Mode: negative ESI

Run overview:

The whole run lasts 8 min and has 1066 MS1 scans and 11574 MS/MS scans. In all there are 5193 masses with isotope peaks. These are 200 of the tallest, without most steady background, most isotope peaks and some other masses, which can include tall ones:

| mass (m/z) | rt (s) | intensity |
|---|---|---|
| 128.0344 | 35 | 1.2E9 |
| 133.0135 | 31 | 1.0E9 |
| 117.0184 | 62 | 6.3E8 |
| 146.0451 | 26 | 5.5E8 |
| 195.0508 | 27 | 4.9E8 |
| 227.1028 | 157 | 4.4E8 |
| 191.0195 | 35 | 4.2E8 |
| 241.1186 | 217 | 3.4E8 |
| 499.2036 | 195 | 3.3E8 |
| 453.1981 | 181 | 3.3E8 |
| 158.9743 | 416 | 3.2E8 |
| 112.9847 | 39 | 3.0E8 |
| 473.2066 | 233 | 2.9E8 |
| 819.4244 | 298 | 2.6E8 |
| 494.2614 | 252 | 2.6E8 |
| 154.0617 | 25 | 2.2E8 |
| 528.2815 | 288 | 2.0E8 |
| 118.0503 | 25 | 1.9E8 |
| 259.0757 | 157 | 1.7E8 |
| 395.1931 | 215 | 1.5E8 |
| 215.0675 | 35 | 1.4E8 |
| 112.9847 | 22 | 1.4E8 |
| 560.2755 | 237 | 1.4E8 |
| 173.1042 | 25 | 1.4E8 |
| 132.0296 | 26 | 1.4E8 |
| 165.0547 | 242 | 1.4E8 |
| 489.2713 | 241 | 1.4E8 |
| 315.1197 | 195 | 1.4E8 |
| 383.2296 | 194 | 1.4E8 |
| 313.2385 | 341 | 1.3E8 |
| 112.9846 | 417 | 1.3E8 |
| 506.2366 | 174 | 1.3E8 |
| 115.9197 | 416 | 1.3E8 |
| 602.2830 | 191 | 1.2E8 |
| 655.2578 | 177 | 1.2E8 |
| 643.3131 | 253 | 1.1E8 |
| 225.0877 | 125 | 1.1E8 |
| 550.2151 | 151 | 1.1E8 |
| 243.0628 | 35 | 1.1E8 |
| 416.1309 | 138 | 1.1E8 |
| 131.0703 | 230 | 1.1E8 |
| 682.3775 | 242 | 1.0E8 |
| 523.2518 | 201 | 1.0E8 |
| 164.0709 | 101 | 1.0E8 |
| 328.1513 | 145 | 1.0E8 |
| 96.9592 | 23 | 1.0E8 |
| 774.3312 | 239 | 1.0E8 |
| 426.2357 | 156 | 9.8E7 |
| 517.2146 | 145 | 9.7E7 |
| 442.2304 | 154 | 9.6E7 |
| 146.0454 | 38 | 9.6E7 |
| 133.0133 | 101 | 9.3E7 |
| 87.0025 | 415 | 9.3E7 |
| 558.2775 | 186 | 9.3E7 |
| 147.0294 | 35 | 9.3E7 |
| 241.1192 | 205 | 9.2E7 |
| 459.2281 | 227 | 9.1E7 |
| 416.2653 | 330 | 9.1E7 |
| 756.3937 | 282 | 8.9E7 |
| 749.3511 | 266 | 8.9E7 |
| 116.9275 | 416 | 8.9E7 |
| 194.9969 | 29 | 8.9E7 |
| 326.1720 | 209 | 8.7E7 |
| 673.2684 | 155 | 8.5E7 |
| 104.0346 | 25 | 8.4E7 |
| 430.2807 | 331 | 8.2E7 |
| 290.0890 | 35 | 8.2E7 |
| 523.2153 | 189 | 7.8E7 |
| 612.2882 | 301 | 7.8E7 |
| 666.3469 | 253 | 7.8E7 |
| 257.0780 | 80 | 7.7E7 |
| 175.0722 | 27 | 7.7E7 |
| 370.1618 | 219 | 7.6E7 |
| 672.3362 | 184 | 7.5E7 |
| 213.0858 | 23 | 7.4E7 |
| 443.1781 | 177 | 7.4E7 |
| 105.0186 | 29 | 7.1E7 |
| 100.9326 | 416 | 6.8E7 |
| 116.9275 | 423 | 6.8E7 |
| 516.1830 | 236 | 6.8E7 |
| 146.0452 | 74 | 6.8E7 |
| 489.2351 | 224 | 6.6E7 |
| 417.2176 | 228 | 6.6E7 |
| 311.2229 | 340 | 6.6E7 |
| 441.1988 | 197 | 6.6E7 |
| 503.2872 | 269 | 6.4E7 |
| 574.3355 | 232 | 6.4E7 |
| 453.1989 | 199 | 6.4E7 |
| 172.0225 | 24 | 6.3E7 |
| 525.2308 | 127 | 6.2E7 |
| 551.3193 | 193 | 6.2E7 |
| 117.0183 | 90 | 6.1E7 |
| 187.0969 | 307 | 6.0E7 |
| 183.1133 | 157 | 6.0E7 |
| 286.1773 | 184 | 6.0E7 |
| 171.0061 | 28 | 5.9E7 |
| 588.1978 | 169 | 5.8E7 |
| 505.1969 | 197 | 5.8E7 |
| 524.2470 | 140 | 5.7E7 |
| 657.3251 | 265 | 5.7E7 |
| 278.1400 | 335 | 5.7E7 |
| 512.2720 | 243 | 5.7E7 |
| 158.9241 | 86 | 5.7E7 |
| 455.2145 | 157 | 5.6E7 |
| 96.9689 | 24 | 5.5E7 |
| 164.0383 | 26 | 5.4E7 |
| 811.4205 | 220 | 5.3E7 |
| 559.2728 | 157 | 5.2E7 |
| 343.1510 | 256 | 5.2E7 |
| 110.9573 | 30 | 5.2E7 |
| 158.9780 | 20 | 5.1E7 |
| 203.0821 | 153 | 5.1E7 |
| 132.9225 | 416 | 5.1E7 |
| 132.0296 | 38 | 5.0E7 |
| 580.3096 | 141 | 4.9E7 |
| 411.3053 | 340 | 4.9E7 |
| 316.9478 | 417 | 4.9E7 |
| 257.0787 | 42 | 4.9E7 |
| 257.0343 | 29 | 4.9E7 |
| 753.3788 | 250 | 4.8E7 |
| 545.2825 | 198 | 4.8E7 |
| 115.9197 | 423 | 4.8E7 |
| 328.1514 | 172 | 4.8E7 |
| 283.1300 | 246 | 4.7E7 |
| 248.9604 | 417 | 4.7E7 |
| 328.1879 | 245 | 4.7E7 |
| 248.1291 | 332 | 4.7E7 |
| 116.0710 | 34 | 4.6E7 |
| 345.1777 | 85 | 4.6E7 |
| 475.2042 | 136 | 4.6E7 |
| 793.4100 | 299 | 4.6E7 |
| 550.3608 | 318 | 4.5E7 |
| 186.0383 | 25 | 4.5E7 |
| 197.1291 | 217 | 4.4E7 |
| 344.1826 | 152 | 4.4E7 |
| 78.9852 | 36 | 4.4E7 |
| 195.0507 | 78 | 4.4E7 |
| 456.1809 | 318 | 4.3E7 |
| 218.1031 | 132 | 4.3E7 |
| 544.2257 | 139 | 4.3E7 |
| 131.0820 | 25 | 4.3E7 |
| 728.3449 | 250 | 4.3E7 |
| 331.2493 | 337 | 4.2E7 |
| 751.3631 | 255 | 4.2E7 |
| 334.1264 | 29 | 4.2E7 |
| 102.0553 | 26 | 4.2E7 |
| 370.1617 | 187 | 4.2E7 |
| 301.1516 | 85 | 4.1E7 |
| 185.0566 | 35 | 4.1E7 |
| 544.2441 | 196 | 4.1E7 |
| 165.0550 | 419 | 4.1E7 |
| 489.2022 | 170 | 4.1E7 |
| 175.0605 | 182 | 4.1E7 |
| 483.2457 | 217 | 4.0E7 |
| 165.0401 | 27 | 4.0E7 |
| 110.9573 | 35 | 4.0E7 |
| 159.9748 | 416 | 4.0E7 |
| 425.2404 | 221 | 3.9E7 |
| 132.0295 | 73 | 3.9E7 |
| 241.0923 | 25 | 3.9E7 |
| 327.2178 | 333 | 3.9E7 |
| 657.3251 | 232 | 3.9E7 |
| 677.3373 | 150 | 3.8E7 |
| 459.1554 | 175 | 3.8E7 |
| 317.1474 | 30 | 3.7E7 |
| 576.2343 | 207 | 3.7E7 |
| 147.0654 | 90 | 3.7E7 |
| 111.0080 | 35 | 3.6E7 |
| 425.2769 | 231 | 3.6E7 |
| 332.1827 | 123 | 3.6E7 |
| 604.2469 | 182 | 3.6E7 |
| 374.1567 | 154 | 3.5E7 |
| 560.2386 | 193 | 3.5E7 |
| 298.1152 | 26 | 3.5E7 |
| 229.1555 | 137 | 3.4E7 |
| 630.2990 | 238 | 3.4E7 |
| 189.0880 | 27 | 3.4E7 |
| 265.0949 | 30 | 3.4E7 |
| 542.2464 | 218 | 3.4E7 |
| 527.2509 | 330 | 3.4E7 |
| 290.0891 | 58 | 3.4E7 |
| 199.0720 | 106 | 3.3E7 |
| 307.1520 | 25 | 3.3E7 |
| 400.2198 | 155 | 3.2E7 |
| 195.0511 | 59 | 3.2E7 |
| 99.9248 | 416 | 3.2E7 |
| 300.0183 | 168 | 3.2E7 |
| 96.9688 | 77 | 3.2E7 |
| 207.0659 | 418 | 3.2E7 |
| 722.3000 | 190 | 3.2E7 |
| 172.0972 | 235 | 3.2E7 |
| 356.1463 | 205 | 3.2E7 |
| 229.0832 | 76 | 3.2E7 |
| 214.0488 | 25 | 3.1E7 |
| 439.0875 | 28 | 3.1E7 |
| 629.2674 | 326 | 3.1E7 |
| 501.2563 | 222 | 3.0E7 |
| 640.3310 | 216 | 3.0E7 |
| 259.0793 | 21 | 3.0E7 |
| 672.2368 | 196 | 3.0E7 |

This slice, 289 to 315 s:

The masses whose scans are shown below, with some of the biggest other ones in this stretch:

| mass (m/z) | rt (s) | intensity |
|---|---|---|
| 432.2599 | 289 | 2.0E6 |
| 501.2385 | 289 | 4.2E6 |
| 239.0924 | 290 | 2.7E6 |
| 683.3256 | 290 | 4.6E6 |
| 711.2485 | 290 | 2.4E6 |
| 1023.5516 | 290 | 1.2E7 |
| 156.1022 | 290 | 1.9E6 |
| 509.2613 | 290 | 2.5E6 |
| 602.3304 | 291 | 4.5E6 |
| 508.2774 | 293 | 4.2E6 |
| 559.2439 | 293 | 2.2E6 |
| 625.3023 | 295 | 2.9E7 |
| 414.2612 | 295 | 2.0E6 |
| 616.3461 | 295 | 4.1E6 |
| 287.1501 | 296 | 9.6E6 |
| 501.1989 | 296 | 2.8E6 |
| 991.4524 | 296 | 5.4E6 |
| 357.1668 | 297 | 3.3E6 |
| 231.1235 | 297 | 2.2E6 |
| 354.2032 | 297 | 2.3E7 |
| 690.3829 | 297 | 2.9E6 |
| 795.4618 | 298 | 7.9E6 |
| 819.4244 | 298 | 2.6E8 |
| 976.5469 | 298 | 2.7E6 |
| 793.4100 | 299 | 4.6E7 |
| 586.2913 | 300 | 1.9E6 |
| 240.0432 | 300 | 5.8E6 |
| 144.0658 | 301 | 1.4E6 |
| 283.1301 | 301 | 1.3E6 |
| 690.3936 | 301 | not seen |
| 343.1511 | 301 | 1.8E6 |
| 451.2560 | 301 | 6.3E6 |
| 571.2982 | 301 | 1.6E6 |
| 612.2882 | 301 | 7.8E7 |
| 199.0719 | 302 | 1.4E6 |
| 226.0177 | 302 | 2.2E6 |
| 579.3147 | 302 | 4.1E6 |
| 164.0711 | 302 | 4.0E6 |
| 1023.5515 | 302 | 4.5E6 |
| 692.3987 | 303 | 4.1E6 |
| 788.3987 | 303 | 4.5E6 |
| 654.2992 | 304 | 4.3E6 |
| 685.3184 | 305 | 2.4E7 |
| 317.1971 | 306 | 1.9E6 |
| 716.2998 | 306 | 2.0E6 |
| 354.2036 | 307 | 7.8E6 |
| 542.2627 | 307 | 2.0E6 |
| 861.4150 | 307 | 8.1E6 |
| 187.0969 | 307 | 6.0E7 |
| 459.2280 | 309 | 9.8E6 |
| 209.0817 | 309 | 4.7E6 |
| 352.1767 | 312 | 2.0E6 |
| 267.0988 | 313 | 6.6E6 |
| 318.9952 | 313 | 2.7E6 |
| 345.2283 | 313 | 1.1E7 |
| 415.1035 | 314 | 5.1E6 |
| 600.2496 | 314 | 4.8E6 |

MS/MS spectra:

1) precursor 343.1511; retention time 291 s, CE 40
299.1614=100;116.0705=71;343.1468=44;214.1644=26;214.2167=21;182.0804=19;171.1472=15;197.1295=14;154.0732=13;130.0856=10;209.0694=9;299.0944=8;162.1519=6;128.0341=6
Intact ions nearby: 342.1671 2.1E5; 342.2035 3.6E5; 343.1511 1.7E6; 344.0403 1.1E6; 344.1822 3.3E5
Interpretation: Ion formula probably C15H23N2O7-.

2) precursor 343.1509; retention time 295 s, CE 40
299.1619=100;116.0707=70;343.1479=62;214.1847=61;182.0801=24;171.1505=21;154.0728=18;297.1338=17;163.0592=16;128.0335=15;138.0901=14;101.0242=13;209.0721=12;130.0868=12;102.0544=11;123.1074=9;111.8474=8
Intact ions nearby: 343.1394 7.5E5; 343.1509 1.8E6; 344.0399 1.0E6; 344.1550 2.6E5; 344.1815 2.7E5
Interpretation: Ion formula probably C15H23N2O7-.

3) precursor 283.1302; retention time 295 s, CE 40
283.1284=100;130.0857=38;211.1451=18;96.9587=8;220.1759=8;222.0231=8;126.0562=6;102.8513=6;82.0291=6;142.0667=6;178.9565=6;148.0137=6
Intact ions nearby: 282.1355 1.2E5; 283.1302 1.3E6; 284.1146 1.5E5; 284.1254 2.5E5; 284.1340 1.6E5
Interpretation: Ion formula probably C13H19N2O5-. This ion alone may not settle the call.
Peak formulas, by exact mass:
- 283.1284 C13H19N2O5- (precursor)
- 211.1451 C11H19N2O2- (C2O3 lost)
- 130.0857 C6H12NO2- (C7H7NO3 lost)
- 126.0562 C6H8NO2- (C7H11NO3 lost)
- 82.0291 C4H4NO-

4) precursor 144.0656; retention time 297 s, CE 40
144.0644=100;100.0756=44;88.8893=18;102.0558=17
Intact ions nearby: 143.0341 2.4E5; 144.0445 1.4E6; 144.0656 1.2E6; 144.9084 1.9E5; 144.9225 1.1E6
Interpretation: Ion C6H10NO3-, likely [M-H]- of C6H11NO3; structure open. The spectrum may be mixed.
Peak formulas, by exact mass:
- 144.0644 C6H10NO3- (precursor)
- 102.0558 C4H8NO2- (C2H2O lost)
- 100.0756 C5H10NO- (CO2 lost)
Candidates for C6H11NO3 [M-H]-, with the chance of each:
- 4-acetamidobutanoate, CC(=O)NCCCC(=O)O (0.48)
- other (0.52)

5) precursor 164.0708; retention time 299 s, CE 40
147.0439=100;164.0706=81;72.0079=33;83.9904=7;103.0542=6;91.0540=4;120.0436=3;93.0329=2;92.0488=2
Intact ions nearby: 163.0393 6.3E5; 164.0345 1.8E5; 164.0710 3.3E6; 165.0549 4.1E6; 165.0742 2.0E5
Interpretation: Ion formula C9H10NO2-; adduct and structure open.
Peak formulas, by exact mass:
- 164.0706 C9H10NO2- (precursor)
- 147.0439 C9H7O2- (NH3 lost)
- 103.0542 C8H7- (CH3NO2 lost)
- 72.0079 C2H2NO2- (C7H8 lost)

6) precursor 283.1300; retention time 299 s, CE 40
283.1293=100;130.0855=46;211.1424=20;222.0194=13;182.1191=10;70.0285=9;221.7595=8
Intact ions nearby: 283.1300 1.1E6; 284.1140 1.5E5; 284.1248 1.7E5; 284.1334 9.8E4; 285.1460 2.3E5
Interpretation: Ion formula probably C13H19N2O5-. This ion alone may not settle the call.
Peak formulas, by exact mass:
- 283.1293 C13H19N2O5- (precursor)
- 211.1424 C11H19N2O2- (C2O3 lost)
- 130.0855 C6H12NO2- (C7H7NO3 lost)
- 70.0285 C3H4NO-

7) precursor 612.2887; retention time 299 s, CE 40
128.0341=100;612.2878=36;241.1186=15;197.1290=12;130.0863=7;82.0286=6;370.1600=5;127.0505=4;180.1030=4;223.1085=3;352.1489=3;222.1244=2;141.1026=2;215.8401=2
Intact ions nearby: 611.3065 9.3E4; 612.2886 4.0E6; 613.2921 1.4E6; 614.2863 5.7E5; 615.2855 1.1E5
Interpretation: Ion C27H42N5O11-, likely [M-H]- of C27H43N5O11; structure open. Likely class: Polypeptides.
Peak formulas, by exact mass:
- 612.2878 C27H42N5O11- (precursor)
- 241.1186 C11H17N2O4-
- 197.1290 C10H17N2O2-
- 130.0863 C6H12NO2-
- 128.0341 C5H6NO3-
- 127.0505 C5H7N2O2-
- 82.0286 C4H4NO-

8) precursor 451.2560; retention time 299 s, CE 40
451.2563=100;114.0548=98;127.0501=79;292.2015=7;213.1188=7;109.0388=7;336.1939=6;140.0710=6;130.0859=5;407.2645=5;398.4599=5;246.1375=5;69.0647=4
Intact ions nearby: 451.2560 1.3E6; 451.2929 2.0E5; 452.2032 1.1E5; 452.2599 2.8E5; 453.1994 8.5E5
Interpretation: Fragments with one fitting formula: 114.0548 C5H8NO2-. Formula candidates: C22H35N4O6-, score 0.24.

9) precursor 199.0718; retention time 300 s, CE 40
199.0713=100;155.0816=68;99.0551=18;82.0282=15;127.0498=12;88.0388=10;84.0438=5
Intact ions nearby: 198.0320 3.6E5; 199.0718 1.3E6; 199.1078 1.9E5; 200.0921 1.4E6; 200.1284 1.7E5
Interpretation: Ion formula C8H11N2O4-; adduct and structure open. Likely class: Carboxylic acids and derivatives.
Peak formulas, by exact mass:
- 199.0713 C8H11N2O4- (precursor)
- 155.0816 C7H11N2O2- (CO2 lost)
- 127.0498 C5H7N2O2- (C3H4O2 lost)
- 99.0551 C4H7N2O- (C4H4O3 lost)
- 88.0388 C3H6NO2- (C5H5NO2 lost)
- 84.0438 C4H6NO- (C4H5NO3 lost)
- 82.0282 C4H4NO- (C4H7NO3 lost)

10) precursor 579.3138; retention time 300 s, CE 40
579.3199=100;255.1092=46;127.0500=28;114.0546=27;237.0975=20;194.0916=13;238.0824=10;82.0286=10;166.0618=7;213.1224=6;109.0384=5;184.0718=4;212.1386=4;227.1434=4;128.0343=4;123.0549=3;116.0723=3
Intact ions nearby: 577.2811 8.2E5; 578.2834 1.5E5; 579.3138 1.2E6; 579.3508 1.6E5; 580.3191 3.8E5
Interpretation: Fragments with one fitting formula: 128.0343 C5H6NO3-. Formula candidates: C26H47N2O12-, score 0.12.

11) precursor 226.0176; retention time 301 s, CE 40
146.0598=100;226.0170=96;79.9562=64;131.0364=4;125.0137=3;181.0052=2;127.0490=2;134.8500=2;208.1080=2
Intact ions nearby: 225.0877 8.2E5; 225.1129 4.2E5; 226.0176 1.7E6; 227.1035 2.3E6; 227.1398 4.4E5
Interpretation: Ion C9H8NO4S-, likely [M-H]- of C9H9NO4S; structure open. Likely class: Organic sulfuric acids and derivatives.
Peak formulas, by exact mass:
- 226.0170 C9H8NO4S- (precursor)
- 146.0598 C9H8NO- (SO3 lost)
Candidates for C9H9NO4S [M-H]-, with the chance of each:
- (3-methyl-1H-indol-5-yl) hydrogen sulfate, Cc1c[nH]c2ccc(OS(=O)(=O)O)cc12 (0.08)
- Cn1cc(OS(=O)(=O)O)c2ccccc21 (in silico) (0.03)
- other (0.89)

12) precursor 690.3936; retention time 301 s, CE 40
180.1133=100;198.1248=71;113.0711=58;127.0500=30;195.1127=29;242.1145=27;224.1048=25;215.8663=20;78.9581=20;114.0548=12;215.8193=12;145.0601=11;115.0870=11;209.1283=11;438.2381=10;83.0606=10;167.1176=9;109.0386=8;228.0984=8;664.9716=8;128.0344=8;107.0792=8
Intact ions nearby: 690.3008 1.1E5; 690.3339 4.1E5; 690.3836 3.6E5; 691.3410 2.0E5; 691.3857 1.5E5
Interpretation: Fragments with one fitting formula: 145.0601 C5H9N2O3-, 128.0344 C5H6NO3-, 115.0870 C5H11N2O-, 114.0548 C5H8NO2-, 113.0711 C5H9N2O-, 83.0606 C4H7N2-.

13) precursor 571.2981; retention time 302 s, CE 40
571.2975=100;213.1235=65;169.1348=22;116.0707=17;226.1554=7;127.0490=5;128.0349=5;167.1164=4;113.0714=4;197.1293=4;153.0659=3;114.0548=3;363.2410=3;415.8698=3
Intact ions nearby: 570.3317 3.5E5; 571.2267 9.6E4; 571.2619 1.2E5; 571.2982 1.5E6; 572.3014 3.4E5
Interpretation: Fragments with one fitting formula: 116.0707 C5H10NO2-, 114.0548 C5H8NO2-, 113.0714 C5H9N2O-.

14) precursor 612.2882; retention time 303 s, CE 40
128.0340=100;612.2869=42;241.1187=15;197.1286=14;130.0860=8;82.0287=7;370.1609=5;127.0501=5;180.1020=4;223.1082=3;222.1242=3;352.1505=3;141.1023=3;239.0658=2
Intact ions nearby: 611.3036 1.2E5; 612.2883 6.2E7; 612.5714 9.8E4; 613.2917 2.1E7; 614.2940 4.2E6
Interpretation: Ion C27H42N5O11-, likely [M-H]- of C27H43N5O11; structure open.
Peak formulas, by exact mass:
- 612.2869 C27H42N5O11- (precursor)
- 241.1187 C11H17N2O4-
- 197.1286 C10H17N2O2-
- 180.1020 C10H14NO2-
- 130.0860 C6H12NO2-
- 128.0340 C5H6NO3-
- 127.0501 C5H7N2O2-
- 82.0287 C4H4NO-

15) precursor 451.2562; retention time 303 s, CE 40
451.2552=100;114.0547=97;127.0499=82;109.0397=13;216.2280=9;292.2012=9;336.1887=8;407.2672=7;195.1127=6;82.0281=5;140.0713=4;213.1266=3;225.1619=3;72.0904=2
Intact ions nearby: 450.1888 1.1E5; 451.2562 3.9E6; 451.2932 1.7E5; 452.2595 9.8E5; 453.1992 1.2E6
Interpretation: Formula candidates: C22H35N4O6-, score 0.30; C20H40N2O7P-, score 0.09.

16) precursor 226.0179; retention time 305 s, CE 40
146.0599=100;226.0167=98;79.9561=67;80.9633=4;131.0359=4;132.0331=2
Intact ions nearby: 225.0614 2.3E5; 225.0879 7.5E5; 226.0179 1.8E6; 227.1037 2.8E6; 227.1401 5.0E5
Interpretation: Ion C9H8NO4S-, likely [M-H]- of C9H9NO4S; structure open. Likely class: Organic sulfuric acids and derivatives.
Peak formulas, by exact mass:
- 226.0167 C9H8NO4S- (precursor)
- 146.0599 C9H8NO- (SO3 lost)
Candidates for C9H9NO4S [M-H]-, with the chance of each:
- (3-methyl-1H-indol-5-yl) hydrogen sulfate, Cc1c[nH]c2ccc(OS(=O)(=O)O)cc12 (0.08)
- Cn1cc(OS(=O)(=O)O)c2ccccc21 (in silico) (0.03)
- other (0.89)

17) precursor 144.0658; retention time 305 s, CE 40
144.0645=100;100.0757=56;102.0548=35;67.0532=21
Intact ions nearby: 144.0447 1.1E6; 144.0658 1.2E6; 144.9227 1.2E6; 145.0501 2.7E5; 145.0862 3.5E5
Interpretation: Ion C6H10NO3-, likely [M-H]- of C6H11NO3; structure open.
Peak formulas, by exact mass:
- 144.0645 C6H10NO3- (precursor)
- 102.0548 C4H8NO2- (C2H2O lost)
- 100.0757 C5H10NO- (CO2 lost)
Candidates for C6H11NO3 [M-H]-, with the chance of each:
- 4-acetamidobutanoate, CC(=O)NCCCC(=O)O (0.48)
- 2-acetamidobutanoic acid, CCC(NC(C)=O)C(=O)O (0.20)
- N-acetyl-2-methylalanine, CC(=O)NC(C)(C)C(=O)O (0.04)
- other (0.28)

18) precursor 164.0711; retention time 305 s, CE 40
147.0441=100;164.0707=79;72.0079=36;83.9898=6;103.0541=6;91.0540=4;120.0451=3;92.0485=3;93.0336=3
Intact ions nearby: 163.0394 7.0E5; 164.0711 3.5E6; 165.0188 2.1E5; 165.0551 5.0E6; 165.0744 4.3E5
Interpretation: Ion formula C9H10NO2-; adduct and structure open. Likely class: Carboxylic acids and derivatives.
Peak formulas, by exact mass:
- 164.0707 C9H10NO2- (precursor)
- 147.0441 C9H7O2- (NH3 lost)
- 103.0541 C8H7- (CH3NO2 lost)
- 72.0079 C2H2NO2- (C7H8 lost)

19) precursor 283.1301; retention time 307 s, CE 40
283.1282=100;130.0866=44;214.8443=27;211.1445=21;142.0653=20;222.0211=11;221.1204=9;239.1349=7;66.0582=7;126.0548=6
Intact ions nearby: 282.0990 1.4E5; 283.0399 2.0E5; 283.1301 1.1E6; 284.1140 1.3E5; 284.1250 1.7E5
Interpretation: Ion formula probably C13H19N2O5-. This ion alone may not settle the call.
Peak formulas, by exact mass:
- 283.1282 C13H19N2O5- (precursor)
- 211.1445 C11H19N2O2- (C2O3 lost)
- 142.0653 C10H8N-
- 130.0866 C6H12NO2- (C7H7NO3 lost)
- 126.0548 C6H8NO2- (C7H11NO3 lost)

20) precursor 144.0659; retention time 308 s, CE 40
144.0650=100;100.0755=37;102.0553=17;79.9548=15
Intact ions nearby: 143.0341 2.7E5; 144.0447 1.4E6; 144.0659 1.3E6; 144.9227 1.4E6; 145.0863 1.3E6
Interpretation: Tentatively 4-acetamidobutanoate, CC(=O)NCCCC(=O)O or a related isomer (C6H11NO3, [M-H]-). Likely class: Carboxylic acids and derivatives. The spectrum may be mixed.
Peak formulas, by exact mass:
- 144.0650 C6H10NO3- (precursor)
- 102.0553 C4H8NO2- (C2H2O lost)
- 100.0755 C5H10NO- (CO2 lost)
Candidates for C6H11NO3 [M-H]-, with the chance of each:
- 4-acetamidobutanoate, CC(=O)NCCCC(=O)O (0.27)
- 2-acetamidobutanoic acid, CCC(NC(C)=O)C(=O)O (0.16)
- other (0.57)

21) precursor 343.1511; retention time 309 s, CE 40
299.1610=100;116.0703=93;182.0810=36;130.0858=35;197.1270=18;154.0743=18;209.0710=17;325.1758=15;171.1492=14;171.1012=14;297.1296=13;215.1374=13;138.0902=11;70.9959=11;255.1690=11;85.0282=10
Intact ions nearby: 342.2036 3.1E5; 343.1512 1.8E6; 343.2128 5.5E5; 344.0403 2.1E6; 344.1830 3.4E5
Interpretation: Ion formula probably C15H23N2O7-.
Peak formulas, by exact mass:
- 299.1610 C14H23N2O5- (CO2 lost)
- 255.1690 C13H23N2O3- (C2O4 lost)
- 215.1374 C10H19N2O3- (C5H4O4 lost)
- 209.0710 C13H9N2O-
- 197.1270 C10H17N2O2- (C5H6O5 lost)
- 182.0810 C9H12NO3- (C6H11NO4 lost)
- 171.1492 C9H19N2O- (C6H4O6 lost)
- 171.1012 C9H15O3- (C6H8N2O4 lost)
- 138.0902 C8H12NO-
- 130.0858 C6H12NO2-
- 116.0703 C5H10NO2-
- 85.0282 C4H5O2-

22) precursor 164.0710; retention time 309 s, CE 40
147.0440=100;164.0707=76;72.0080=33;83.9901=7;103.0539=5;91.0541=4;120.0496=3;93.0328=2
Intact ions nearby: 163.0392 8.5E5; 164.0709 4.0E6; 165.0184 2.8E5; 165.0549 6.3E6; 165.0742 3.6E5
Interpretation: Ion formula C9H10NO2-; adduct and structure open.
Peak formulas, by exact mass:
- 164.0707 C9H10NO2- (precursor)
- 147.0440 C9H7O2- (NH3 lost)
- 103.0539 C8H7- (CH3NO2 lost)
- 91.0541 C7H7- (C2H3NO2 lost)
- 72.0080 C2H2NO2- (C7H8 lost)

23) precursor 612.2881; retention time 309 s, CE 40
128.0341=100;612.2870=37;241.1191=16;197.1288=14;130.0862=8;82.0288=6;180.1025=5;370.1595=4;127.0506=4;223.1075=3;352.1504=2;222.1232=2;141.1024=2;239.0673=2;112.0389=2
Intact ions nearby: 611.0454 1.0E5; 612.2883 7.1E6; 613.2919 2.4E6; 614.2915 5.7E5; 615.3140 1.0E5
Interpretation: Ion C27H42N5O11-, likely [M-H]- of C27H43N5O11; structure open. Likely class: Polypeptides.
Peak formulas, by exact mass:
- 612.2870 C27H42N5O11- (precursor)
- 197.1288 C10H17N2O2-
- 180.1025 C10H14NO2-
- 130.0862 C6H12NO2-
- 128.0341 C5H6NO3-
- 82.0288 C4H4NO-

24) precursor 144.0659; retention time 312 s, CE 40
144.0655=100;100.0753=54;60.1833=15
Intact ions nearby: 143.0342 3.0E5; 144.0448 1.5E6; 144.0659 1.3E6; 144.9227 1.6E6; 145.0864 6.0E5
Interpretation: Tentatively 4-acetamidobutanoate, CC(=O)NCCCC(=O)O (C6H11NO3, [M-H]-). Likely class: Carboxylic acids and derivatives. This scan alone may not settle the call. The spectrum may be mixed.
Peak formulas, by exact mass:
- 144.0655 C6H10NO3- (precursor)
- 100.0753 C5H10NO- (CO2 lost)
Candidates for C6H11NO3 [M-H]-, with the chance of each:
- 4-acetamidobutanoate, CC(=O)NCCCC(=O)O (0.50)
- 2-acetamidobutanoic acid, CCC(NC(C)=O)C(=O)O (0.15)
- other (0.35)

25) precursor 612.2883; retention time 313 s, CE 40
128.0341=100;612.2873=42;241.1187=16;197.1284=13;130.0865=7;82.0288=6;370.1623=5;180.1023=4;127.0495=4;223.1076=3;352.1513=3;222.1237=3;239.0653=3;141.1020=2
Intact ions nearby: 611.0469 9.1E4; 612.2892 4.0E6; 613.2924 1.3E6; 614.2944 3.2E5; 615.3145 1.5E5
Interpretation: Ion C27H42N5O11-, likely [M-H]- of C27H43N5O11; structure open. Likely class: Polypeptides.
Peak formulas, by exact mass:
- 612.2873 C27H42N5O11- (precursor)
- 370.1623 C21H24NO5-
- 241.1187 C11H17N2O4-
- 197.1284 C10H17N2O2-
- 180.1023 C10H14NO2-
- 130.0865 C6H12NO2-
- 128.0341 C5H6NO3-
- 82.0288 C4H4NO-

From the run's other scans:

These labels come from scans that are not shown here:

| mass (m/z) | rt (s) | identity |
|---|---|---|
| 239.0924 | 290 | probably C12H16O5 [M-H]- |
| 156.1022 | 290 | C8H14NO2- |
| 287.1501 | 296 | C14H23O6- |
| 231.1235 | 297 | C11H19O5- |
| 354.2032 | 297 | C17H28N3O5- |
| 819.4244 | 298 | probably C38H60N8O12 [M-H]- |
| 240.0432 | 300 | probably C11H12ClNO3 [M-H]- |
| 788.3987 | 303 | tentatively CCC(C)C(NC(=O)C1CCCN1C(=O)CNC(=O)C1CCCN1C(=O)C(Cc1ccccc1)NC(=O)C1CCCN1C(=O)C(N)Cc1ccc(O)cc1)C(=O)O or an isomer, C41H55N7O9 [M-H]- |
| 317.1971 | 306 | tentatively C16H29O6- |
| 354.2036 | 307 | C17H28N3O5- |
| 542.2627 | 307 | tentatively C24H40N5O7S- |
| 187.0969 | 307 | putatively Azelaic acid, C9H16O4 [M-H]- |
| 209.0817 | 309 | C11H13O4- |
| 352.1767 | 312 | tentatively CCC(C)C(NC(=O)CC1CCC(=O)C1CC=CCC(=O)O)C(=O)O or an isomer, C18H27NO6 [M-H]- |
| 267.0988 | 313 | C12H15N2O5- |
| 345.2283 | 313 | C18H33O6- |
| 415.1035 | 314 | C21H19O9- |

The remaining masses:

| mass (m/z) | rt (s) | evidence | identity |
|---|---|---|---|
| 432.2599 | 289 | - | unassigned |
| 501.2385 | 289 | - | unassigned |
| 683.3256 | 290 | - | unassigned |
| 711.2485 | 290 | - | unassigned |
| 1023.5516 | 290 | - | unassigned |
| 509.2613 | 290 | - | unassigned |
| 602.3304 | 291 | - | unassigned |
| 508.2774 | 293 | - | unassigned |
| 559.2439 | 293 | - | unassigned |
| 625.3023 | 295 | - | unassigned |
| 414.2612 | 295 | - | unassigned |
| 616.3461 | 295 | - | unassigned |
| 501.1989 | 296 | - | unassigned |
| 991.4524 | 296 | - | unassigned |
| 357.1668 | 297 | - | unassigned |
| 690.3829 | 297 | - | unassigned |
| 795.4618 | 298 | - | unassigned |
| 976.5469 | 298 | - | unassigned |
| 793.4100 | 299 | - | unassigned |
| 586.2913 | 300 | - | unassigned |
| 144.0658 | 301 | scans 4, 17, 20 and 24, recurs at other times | tentatively 4-acetamidobutanoate or an isomer, C6H11NO3 [M-H]- (the spectrum may be mixed) (perhaps background, or a peak's tail) |
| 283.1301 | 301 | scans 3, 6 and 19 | tentatively C13H19N2O5- |
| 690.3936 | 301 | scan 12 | unassigned |
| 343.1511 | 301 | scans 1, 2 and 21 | tentatively C15H23N2O7- |
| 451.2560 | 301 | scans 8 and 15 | unassigned |
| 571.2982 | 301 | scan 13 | unassigned |
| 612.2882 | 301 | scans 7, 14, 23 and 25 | probably C27H43N5O11 [M-H]- |
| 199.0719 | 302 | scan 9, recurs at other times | C8H11N2O4- (perhaps background, or a peak's tail) |
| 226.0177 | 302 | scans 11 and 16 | probably C9H9NO4S [M-H]- |
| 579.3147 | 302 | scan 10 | unassigned |
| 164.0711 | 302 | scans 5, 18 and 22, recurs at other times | C9H10NO2- (perhaps background, or a peak's tail) |
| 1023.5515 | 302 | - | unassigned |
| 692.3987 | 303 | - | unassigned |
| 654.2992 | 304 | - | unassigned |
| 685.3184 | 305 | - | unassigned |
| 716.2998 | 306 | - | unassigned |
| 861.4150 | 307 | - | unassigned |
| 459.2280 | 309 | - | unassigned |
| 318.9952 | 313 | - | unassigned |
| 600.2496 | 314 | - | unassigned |